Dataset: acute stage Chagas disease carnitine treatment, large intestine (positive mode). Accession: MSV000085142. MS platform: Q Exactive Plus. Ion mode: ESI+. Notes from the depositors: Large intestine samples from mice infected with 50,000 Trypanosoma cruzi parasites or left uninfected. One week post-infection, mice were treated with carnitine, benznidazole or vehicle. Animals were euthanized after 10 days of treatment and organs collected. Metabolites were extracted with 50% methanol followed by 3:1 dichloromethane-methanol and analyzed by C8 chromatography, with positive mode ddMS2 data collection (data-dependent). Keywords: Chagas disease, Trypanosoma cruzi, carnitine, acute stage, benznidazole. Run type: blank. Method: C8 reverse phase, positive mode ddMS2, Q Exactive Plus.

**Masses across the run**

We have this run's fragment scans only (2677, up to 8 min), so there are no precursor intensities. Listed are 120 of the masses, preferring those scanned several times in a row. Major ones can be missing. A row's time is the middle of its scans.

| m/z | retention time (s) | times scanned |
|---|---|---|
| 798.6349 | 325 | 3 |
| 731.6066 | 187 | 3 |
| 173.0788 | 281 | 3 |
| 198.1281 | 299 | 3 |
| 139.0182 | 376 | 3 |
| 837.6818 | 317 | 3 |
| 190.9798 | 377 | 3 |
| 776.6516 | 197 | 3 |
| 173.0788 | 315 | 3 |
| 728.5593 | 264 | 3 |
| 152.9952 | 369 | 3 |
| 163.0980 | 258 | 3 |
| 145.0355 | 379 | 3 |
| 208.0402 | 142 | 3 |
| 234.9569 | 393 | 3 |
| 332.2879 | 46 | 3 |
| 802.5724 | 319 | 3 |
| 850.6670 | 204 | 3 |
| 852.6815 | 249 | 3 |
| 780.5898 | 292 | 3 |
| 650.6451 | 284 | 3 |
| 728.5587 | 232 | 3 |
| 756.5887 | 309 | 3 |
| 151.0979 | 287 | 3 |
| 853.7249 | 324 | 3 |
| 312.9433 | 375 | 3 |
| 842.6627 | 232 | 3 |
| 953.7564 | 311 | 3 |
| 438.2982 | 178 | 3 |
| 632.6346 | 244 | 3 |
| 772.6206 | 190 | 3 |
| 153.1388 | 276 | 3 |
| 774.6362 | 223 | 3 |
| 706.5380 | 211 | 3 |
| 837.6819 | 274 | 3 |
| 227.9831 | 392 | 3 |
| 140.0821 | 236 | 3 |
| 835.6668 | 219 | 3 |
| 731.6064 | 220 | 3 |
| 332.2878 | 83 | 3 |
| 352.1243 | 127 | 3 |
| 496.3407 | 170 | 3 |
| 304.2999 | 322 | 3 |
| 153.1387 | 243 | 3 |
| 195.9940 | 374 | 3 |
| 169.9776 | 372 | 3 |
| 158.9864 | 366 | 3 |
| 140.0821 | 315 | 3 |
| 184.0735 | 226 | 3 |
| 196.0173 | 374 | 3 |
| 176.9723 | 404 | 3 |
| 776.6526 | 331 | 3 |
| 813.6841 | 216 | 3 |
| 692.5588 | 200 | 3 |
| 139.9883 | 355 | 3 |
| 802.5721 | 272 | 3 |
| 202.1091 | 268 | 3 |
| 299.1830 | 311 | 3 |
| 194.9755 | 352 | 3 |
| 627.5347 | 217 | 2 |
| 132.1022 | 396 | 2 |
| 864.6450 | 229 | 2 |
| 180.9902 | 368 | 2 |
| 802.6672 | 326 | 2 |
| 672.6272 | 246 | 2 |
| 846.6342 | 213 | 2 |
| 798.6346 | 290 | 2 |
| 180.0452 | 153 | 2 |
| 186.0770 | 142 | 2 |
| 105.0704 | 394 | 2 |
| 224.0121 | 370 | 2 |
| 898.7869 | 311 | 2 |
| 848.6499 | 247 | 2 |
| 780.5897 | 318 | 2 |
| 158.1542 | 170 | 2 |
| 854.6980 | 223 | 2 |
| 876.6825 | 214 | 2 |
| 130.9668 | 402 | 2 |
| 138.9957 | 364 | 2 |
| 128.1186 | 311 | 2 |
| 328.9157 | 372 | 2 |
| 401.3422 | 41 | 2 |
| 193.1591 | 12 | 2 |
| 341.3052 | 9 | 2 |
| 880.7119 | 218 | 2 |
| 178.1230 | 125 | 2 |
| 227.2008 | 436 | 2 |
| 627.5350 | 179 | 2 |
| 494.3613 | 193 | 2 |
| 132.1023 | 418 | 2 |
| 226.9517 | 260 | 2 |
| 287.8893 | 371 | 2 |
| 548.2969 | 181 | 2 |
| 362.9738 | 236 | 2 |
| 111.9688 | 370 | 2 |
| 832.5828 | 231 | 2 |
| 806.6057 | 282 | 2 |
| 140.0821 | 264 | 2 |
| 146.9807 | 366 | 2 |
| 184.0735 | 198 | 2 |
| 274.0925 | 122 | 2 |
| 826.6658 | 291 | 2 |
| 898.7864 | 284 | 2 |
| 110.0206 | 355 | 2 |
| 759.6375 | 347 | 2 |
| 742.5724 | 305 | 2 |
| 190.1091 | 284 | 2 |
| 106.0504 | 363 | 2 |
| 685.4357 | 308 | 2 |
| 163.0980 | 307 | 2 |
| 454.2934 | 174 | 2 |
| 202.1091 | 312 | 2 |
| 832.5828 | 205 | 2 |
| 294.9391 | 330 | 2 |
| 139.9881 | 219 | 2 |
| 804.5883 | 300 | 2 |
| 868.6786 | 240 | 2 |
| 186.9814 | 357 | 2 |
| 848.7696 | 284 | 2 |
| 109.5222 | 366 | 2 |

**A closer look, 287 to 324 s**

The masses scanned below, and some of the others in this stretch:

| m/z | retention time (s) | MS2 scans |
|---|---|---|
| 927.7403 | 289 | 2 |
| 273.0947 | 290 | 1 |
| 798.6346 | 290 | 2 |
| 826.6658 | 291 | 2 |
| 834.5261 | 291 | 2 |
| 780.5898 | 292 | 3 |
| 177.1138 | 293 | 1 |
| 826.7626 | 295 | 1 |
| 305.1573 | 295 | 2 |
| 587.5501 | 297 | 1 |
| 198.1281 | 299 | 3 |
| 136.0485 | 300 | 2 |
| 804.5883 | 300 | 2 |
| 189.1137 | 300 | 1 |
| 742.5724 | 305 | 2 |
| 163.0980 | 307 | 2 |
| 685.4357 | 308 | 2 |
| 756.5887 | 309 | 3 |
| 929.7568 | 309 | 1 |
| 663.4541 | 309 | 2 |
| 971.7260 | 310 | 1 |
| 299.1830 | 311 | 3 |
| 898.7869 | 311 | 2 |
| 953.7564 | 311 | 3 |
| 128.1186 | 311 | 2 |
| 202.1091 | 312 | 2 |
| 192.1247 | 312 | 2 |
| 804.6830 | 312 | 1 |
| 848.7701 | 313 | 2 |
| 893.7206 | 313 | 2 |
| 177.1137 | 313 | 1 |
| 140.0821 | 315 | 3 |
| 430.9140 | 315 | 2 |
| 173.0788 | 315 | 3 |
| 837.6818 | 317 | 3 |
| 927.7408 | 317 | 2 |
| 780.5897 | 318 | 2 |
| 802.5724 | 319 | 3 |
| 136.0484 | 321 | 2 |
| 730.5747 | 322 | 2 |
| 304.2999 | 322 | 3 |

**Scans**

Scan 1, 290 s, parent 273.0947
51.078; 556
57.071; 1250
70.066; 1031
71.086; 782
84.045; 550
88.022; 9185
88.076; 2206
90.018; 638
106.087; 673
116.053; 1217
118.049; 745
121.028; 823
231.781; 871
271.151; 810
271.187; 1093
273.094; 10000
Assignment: Fragments with one fitting formula: 121.028 C7H5O2+, 106.087 C4H12NO2+, 88.076 C4H10NO+, 84.045 C4H6NO+, 71.086 C5H11+, 70.066 C4H8N+. No confident formula. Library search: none.

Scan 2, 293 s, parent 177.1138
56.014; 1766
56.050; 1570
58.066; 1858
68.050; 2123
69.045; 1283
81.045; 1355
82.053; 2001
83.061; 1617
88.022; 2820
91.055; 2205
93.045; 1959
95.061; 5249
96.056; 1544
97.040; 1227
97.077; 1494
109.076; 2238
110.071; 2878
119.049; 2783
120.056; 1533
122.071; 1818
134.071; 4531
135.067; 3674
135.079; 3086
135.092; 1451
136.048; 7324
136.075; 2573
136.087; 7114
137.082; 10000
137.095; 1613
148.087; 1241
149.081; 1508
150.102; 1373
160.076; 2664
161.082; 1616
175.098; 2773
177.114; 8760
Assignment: Composition C9H13N4+; not identified further. (p = 0.99).
Annotated peaks:
56.050: C3H6N+
58.066: C3H8N+
68.050: C4H6N+
69.045: C3H5N2+
81.045: C4H5N2+ (loss of C5H8N2)
83.061: C4H7N2+ (loss of C5H6N2)
91.055: C7H7+ (loss of C2H6N4)
93.045: C5H5N2+ (loss of C4H8N2)
95.061: C5H7N2+ (loss of C4H6N2)
96.056: C4H6N3+ (loss of C5H7N)
97.077: C5H9N2+ (loss of C4H4N2)
109.076: C6H9N2+ (loss of C3H4N2)
110.071: C5H8N3+ (loss of C4H5N)
120.056: C6H6N3+ (loss of C3H7N)
122.071: C6H8N3+ (loss of C3H5N)
134.071: C7H8N3+ (loss of C2H5N)
135.067: C6H7N4+ (loss of C3H6)
135.079: C7H9N3+•
135.092: C8H11N2+ (loss of CH2N2)
136.075: C6H8N4+•
136.087: C7H10N3+ (loss of C2H3N)
137.082: C6H9N4+ (loss of C3H4)
137.095: C7H11N3+•
148.087: C8H10N3+ (loss of CH3N)
161.082: C8H9N4+ (loss of CH4)
177.114: precursor

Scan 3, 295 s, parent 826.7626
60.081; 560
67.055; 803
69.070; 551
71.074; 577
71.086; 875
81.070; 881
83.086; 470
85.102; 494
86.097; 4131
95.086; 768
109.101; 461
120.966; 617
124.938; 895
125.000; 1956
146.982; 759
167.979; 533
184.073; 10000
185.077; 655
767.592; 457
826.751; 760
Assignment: Fragments with one fitting formula: 95.086 C7H11+, 86.097 C5H12N+, 81.070 C6H9+, 71.086 C5H11+, 69.070 C5H9+, 67.055 C5H7+. No confident formula. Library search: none.

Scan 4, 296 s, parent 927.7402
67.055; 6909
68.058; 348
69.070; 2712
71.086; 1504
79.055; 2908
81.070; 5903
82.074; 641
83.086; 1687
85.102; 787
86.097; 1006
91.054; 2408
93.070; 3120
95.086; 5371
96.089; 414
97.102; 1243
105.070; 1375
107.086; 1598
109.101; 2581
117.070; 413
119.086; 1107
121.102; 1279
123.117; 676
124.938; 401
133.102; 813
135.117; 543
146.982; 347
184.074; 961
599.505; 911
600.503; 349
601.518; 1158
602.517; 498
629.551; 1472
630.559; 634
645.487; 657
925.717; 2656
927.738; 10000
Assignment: Fragments with one fitting formula: 135.117 C10H15+, 133.102 C10H13+, 123.117 C9H15+, 119.086 C9H11+, 117.070 C9H9+, 109.101 C8H13+, 107.086 C8H11+, 105.070 C8H9+, 97.102 C7H13+, 95.086 C7H11+, 93.070 C7H9+, 91.054 C7H7+, 86.097 C5H12N+, 85.102 C6H13+, 83.086 C6H11+, 81.070 C6H9+, 79.055 C6H7+, 71.086 C5H11+, 69.070 C5H9+, 67.055 C5H7+. No confident formula. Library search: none.

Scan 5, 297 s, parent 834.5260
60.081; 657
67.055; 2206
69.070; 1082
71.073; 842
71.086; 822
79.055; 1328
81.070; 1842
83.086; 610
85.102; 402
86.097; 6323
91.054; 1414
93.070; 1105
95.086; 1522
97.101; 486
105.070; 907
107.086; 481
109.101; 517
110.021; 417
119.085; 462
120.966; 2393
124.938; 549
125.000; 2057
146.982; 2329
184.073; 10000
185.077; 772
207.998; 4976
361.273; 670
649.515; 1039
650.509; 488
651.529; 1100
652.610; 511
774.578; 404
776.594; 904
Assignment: Composition C44H78NNaO10P+; not identified further. Another ion of the same compound would help confirm this. (p = 0.94).
Annotated peaks:
60.081: C3H10N+
67.055: C5H7+
69.070: C5H9+
71.086: C5H11+
79.055: C6H7+
81.070: C6H9+
83.086: C6H11+
85.102: C6H13+
86.097: C5H12N+
91.054: C7H7+
93.070: C7H9+
95.086: C7H11+
97.101: C7H13+
105.070: C8H9+
107.086: C8H11+
109.101: C8H13+
110.021: C3H5NNaO2+
119.085: C9H11+
146.982: C2H5NaO4P+
207.998: C3H8NNaO6P+
361.273: C21H38NaO3+

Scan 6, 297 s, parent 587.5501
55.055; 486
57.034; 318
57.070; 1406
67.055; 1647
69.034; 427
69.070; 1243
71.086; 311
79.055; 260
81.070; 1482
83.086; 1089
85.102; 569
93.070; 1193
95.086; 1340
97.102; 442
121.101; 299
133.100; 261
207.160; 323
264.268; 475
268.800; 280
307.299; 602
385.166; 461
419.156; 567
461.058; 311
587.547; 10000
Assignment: Fragments with one fitting formula: 97.102 C7H13+, 95.086 C7H11+, 93.070 C7H9+, 85.102 C6H13+, 83.086 C6H11+, 81.070 C6H9+, 79.055 C6H7+, 71.086 C5H11+, 69.070 C5H9+, 69.034 C4H5O+, 67.055 C5H7+. No confident formula. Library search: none.

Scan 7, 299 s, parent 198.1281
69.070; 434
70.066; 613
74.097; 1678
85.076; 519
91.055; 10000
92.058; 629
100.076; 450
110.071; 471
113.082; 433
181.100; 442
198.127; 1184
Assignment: Composition C14H16N+; not identified further. (p = 1.00).
Annotated peaks:
69.070: C5H9+
70.066: C4H8N+
91.055: C7H7+
198.127: precursor

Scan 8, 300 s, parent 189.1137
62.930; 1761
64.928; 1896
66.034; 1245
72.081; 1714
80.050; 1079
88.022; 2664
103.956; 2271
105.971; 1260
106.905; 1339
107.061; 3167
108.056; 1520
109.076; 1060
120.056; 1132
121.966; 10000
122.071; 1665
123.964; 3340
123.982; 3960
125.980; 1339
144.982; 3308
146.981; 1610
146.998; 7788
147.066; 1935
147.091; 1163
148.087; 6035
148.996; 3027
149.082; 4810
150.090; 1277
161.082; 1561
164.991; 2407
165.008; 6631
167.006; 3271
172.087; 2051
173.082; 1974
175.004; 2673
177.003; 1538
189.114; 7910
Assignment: Tentative composition C10H13N4+. A better scan would help confirm this. Much of the strong signal is not assigned to this ion.

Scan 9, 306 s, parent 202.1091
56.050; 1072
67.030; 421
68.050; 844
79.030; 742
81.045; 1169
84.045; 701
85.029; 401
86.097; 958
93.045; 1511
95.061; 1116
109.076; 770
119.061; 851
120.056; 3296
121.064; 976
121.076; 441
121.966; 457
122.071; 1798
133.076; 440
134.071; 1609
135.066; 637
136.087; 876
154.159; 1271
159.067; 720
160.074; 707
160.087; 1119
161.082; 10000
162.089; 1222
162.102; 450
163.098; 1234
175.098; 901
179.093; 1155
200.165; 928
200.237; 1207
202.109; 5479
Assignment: Composition C10H12N5+; not identified further. (p = 0.99).
Annotated peaks:
56.050: C3H6N+
67.030: C3H3N2+
68.050: C4H6N+
79.030: C4H3N2+
81.045: C4H5N2+
93.045: C5H5N2+
95.061: C5H7N2+
109.076: C6H9N2+ (loss of C4H3N3)
119.061: C7H7N2+ (loss of C3H5N3)
120.056: C6H6N3+ (loss of C4H6N2)
121.076: C7H9N2+ (loss of C3H3N3)
122.071: C6H8N3+ (loss of C4H4N2)
133.076: C8H9N2+ (loss of C2H3N3)
134.071: C7H8N3+ (loss of C3H4N2)
135.066: C6H7N4+ (loss of C4H5N)
136.087: C7H10N3+ (loss of C3H2N2)
159.067: C8H7N4+ (loss of C2H5N)
160.087: C9H10N3+ (loss of CH2N2)
161.082: C8H9N4+ (loss of C2H3N)
162.102: C9H12N3+ (loss of CN2)
163.098: C8H11N4+ (loss of C2HN)
175.098: C9H11N4+ (loss of HCN)
202.109: precursor

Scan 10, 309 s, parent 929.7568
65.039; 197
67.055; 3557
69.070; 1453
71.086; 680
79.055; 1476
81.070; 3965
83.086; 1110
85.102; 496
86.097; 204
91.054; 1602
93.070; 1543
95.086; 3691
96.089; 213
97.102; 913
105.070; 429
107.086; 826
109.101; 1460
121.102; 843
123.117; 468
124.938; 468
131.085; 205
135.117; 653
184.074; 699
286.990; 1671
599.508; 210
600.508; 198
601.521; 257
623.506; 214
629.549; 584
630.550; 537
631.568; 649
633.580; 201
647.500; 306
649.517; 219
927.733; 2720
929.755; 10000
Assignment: Tentative composition C59H102NaO6+. (p = 0.56).
Annotated peaks:
65.039: C5H5+
67.055: C5H7+
69.070: C5H9+
71.086: C5H11+
79.055: C6H7+
81.070: C6H9+
83.086: C6H11+
85.102: C6H13+
91.054: C7H7+
93.070: C7H9+
95.086: C7H11+
97.102: C7H13+
105.070: C8H9+
107.086: C8H11+
109.101: C8H13+
123.117: C9H15+
131.085: C10H11+
135.117: C10H15+
601.521: C39H69O4+
623.506: C41H67O4+
629.549: C39H74NaO4+
631.568: C41H75O4+
633.580: C39H78NaO4+
649.517: C41H70NaO4+
929.755: precursor

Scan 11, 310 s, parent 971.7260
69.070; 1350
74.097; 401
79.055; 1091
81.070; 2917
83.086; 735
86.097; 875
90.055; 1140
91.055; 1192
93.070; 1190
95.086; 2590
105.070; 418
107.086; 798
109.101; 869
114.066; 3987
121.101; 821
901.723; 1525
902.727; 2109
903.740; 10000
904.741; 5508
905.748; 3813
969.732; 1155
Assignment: Fragments with one fitting formula: 114.066 C4H8N3O+, 109.101 C8H13+, 107.086 C8H11+, 95.086 C7H11+, 93.070 C7H9+, 91.055 C7H7+, 90.055 C3H8NO2+, 86.097 C5H12N+, 83.086 C6H11+, 81.070 C6H9+, 79.055 C6H7+, 69.070 C5H9+. No confident formula. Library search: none.

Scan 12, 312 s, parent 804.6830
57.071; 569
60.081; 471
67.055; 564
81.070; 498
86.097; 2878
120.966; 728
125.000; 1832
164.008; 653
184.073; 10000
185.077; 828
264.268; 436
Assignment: Level 3: PC O-38:0 | C46H94NO7P | [M+H]+.
Annotated peaks:
57.071: C4H9+
60.081: C3H10N+
67.055: C5H7+
81.070: C6H9+
86.097: C5H12N+
125.000: C2H6O4P+
184.073: C5H15NO4P+

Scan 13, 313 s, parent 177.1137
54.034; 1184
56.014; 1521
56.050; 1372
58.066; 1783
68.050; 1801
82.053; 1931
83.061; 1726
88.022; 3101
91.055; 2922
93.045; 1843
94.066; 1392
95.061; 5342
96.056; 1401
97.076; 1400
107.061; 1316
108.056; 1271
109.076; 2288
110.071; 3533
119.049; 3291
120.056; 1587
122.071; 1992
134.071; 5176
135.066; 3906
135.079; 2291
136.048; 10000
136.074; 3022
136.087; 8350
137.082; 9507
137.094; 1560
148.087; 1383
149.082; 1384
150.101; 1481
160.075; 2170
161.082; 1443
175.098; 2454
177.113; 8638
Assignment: Composition C9H13N4+; not identified further. (p = 0.99).
Annotated peaks:
54.034: C3H4N+
56.050: C3H6N+
58.066: C3H8N+
68.050: C4H6N+
83.061: C4H7N2+ (loss of C5H6N2)
91.055: C7H7+ (loss of C2H6N4)
93.045: C5H5N2+ (loss of C4H8N2)
94.066: C6H8N+ (loss of C3H5N3)
95.061: C5H7N2+ (loss of C4H6N2)
96.056: C4H6N3+ (loss of C5H7N)
97.076: C5H9N2+ (loss of C4H4N2)
107.061: C6H7N2+ (loss of C3H6N2)
108.056: C5H6N3+ (loss of C4H7N)
109.076: C6H9N2+ (loss of C3H4N2)
110.071: C5H8N3+ (loss of C4H5N)
120.056: C6H6N3+ (loss of C3H7N)
122.071: C6H8N3+ (loss of C3H5N)
134.071: C7H8N3+ (loss of C2H5N)
135.066: C6H7N4+ (loss of C3H6)
135.079: C7H9N3+•
136.074: C6H8N4+•
136.087: C7H10N3+ (loss of C2H3N)
137.082: C6H9N4+ (loss of C3H4)
137.094: C7H11N3+•
148.087: C8H10N3+ (loss of CH3N)
149.082: C7H9N4+ (loss of C2H4)
161.082: C8H9N4+ (loss of CH4)
177.113: precursor

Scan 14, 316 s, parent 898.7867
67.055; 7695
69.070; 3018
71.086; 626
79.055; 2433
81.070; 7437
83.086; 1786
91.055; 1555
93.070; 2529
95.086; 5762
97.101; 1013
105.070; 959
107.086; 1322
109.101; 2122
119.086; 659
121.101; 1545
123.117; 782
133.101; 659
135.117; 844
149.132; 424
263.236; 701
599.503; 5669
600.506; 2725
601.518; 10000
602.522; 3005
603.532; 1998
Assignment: [M+NH4]+ of TG 54:5, C57H100O6 (rule-based lipid annotation). Only the total of carbons and double bonds is known.
Annotated peaks:
67.055: C5H7+
69.070: C5H9+
71.086: C5H11+
79.055: C6H7+
81.070: C6H9+
83.086: C6H11+
91.055: C7H7+
93.070: C7H9+
95.086: C7H11+
97.101: C7H13+
105.070: C8H9+
107.086: C8H11+
109.101: C8H13+
119.086: C9H11+
123.117: C9H15+
133.101: C10H13+
135.117: C10H15+
149.132: C11H17+

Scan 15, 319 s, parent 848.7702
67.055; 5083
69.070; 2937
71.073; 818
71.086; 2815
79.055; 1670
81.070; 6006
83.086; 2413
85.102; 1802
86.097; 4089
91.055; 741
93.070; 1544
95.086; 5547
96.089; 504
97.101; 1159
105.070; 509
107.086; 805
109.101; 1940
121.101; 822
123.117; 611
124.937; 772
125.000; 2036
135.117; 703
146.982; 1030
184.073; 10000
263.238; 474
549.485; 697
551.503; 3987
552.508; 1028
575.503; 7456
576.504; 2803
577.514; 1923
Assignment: Formula only (level 4): ion C53H102NO6+; adduct uncertain.
Annotated peaks:
67.055: C5H7+
69.070: C5H9+
71.086: C5H11+
79.055: C6H7+
81.070: C6H9+
83.086: C6H11+
85.102: C6H13+
86.097: C5H12N+
91.055: C7H7+
93.070: C7H9+
95.086: C7H11+
97.101: C7H13+
105.070: C8H9+
107.086: C8H11+
109.101: C8H13+
123.117: C9H15+
135.117: C10H15+
263.238: C18H31O+

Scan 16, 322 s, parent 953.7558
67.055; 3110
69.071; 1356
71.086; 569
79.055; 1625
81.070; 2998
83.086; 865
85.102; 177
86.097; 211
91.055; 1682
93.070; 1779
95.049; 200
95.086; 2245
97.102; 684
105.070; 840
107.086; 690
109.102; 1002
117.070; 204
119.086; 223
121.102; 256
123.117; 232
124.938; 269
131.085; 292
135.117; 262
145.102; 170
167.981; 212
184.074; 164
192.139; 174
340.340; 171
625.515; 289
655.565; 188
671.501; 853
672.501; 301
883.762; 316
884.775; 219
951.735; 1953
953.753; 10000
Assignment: Fragments with one fitting formula: 135.117 C10H15+, 131.085 C10H11+, 123.117 C9H15+, 119.086 C9H11+, 117.070 C9H9+, 109.102 C8H13+, 107.086 C8H11+, 105.070 C8H9+, 97.102 C7H13+, 95.086 C7H11+, 95.049 C6H7O+, 93.070 C7H9+, 91.055 C7H7+, 86.097 C5H12N+, 85.102 C6H13+, 83.086 C6H11+, 81.070 C6H9+, 79.055 C6H7+, 71.086 C5H11+, 69.071 C5H9+, 67.055 C5H7+. No confident formula. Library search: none.

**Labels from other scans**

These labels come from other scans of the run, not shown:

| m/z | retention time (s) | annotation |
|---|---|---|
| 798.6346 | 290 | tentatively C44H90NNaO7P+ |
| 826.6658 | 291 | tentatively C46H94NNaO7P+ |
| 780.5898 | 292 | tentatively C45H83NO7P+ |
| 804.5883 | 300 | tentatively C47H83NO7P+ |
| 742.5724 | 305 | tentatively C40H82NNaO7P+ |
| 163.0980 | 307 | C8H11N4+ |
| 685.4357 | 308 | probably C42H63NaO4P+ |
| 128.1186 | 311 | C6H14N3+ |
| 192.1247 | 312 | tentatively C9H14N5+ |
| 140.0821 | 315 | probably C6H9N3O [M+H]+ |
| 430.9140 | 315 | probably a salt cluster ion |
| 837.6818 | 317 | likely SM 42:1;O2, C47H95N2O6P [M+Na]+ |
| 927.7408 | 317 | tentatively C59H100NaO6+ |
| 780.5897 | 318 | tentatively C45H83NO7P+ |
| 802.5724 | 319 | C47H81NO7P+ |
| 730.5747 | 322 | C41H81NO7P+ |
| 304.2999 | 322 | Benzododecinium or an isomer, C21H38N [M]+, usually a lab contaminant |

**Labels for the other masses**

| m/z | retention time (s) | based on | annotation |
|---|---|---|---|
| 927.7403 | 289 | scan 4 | unknown |
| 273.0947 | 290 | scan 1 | unknown |
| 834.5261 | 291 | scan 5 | probably C44H78NNaO10P+ |
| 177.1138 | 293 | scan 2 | C9H13N4+ |
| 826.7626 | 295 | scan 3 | unknown |
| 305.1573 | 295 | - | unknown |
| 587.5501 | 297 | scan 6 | unknown |
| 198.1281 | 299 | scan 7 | C14H16N+ |
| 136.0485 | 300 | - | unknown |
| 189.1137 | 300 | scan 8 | tentatively C10H13N4+ (the spectrum may be mixed) |
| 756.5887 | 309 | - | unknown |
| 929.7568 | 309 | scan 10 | tentatively C59H102NaO6+ |
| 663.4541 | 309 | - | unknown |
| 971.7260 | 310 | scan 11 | unknown |
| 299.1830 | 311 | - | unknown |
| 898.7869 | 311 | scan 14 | TG 54:5, C57H100O6 [M+NH4]+ |
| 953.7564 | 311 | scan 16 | unknown |
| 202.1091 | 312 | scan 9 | C10H12N5+ |
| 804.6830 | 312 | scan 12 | PC O-38:0, C46H94NO7P [M+H]+ |
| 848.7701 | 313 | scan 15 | C53H102NO6+ |
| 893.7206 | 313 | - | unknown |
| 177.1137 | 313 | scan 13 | C9H13N4+ |
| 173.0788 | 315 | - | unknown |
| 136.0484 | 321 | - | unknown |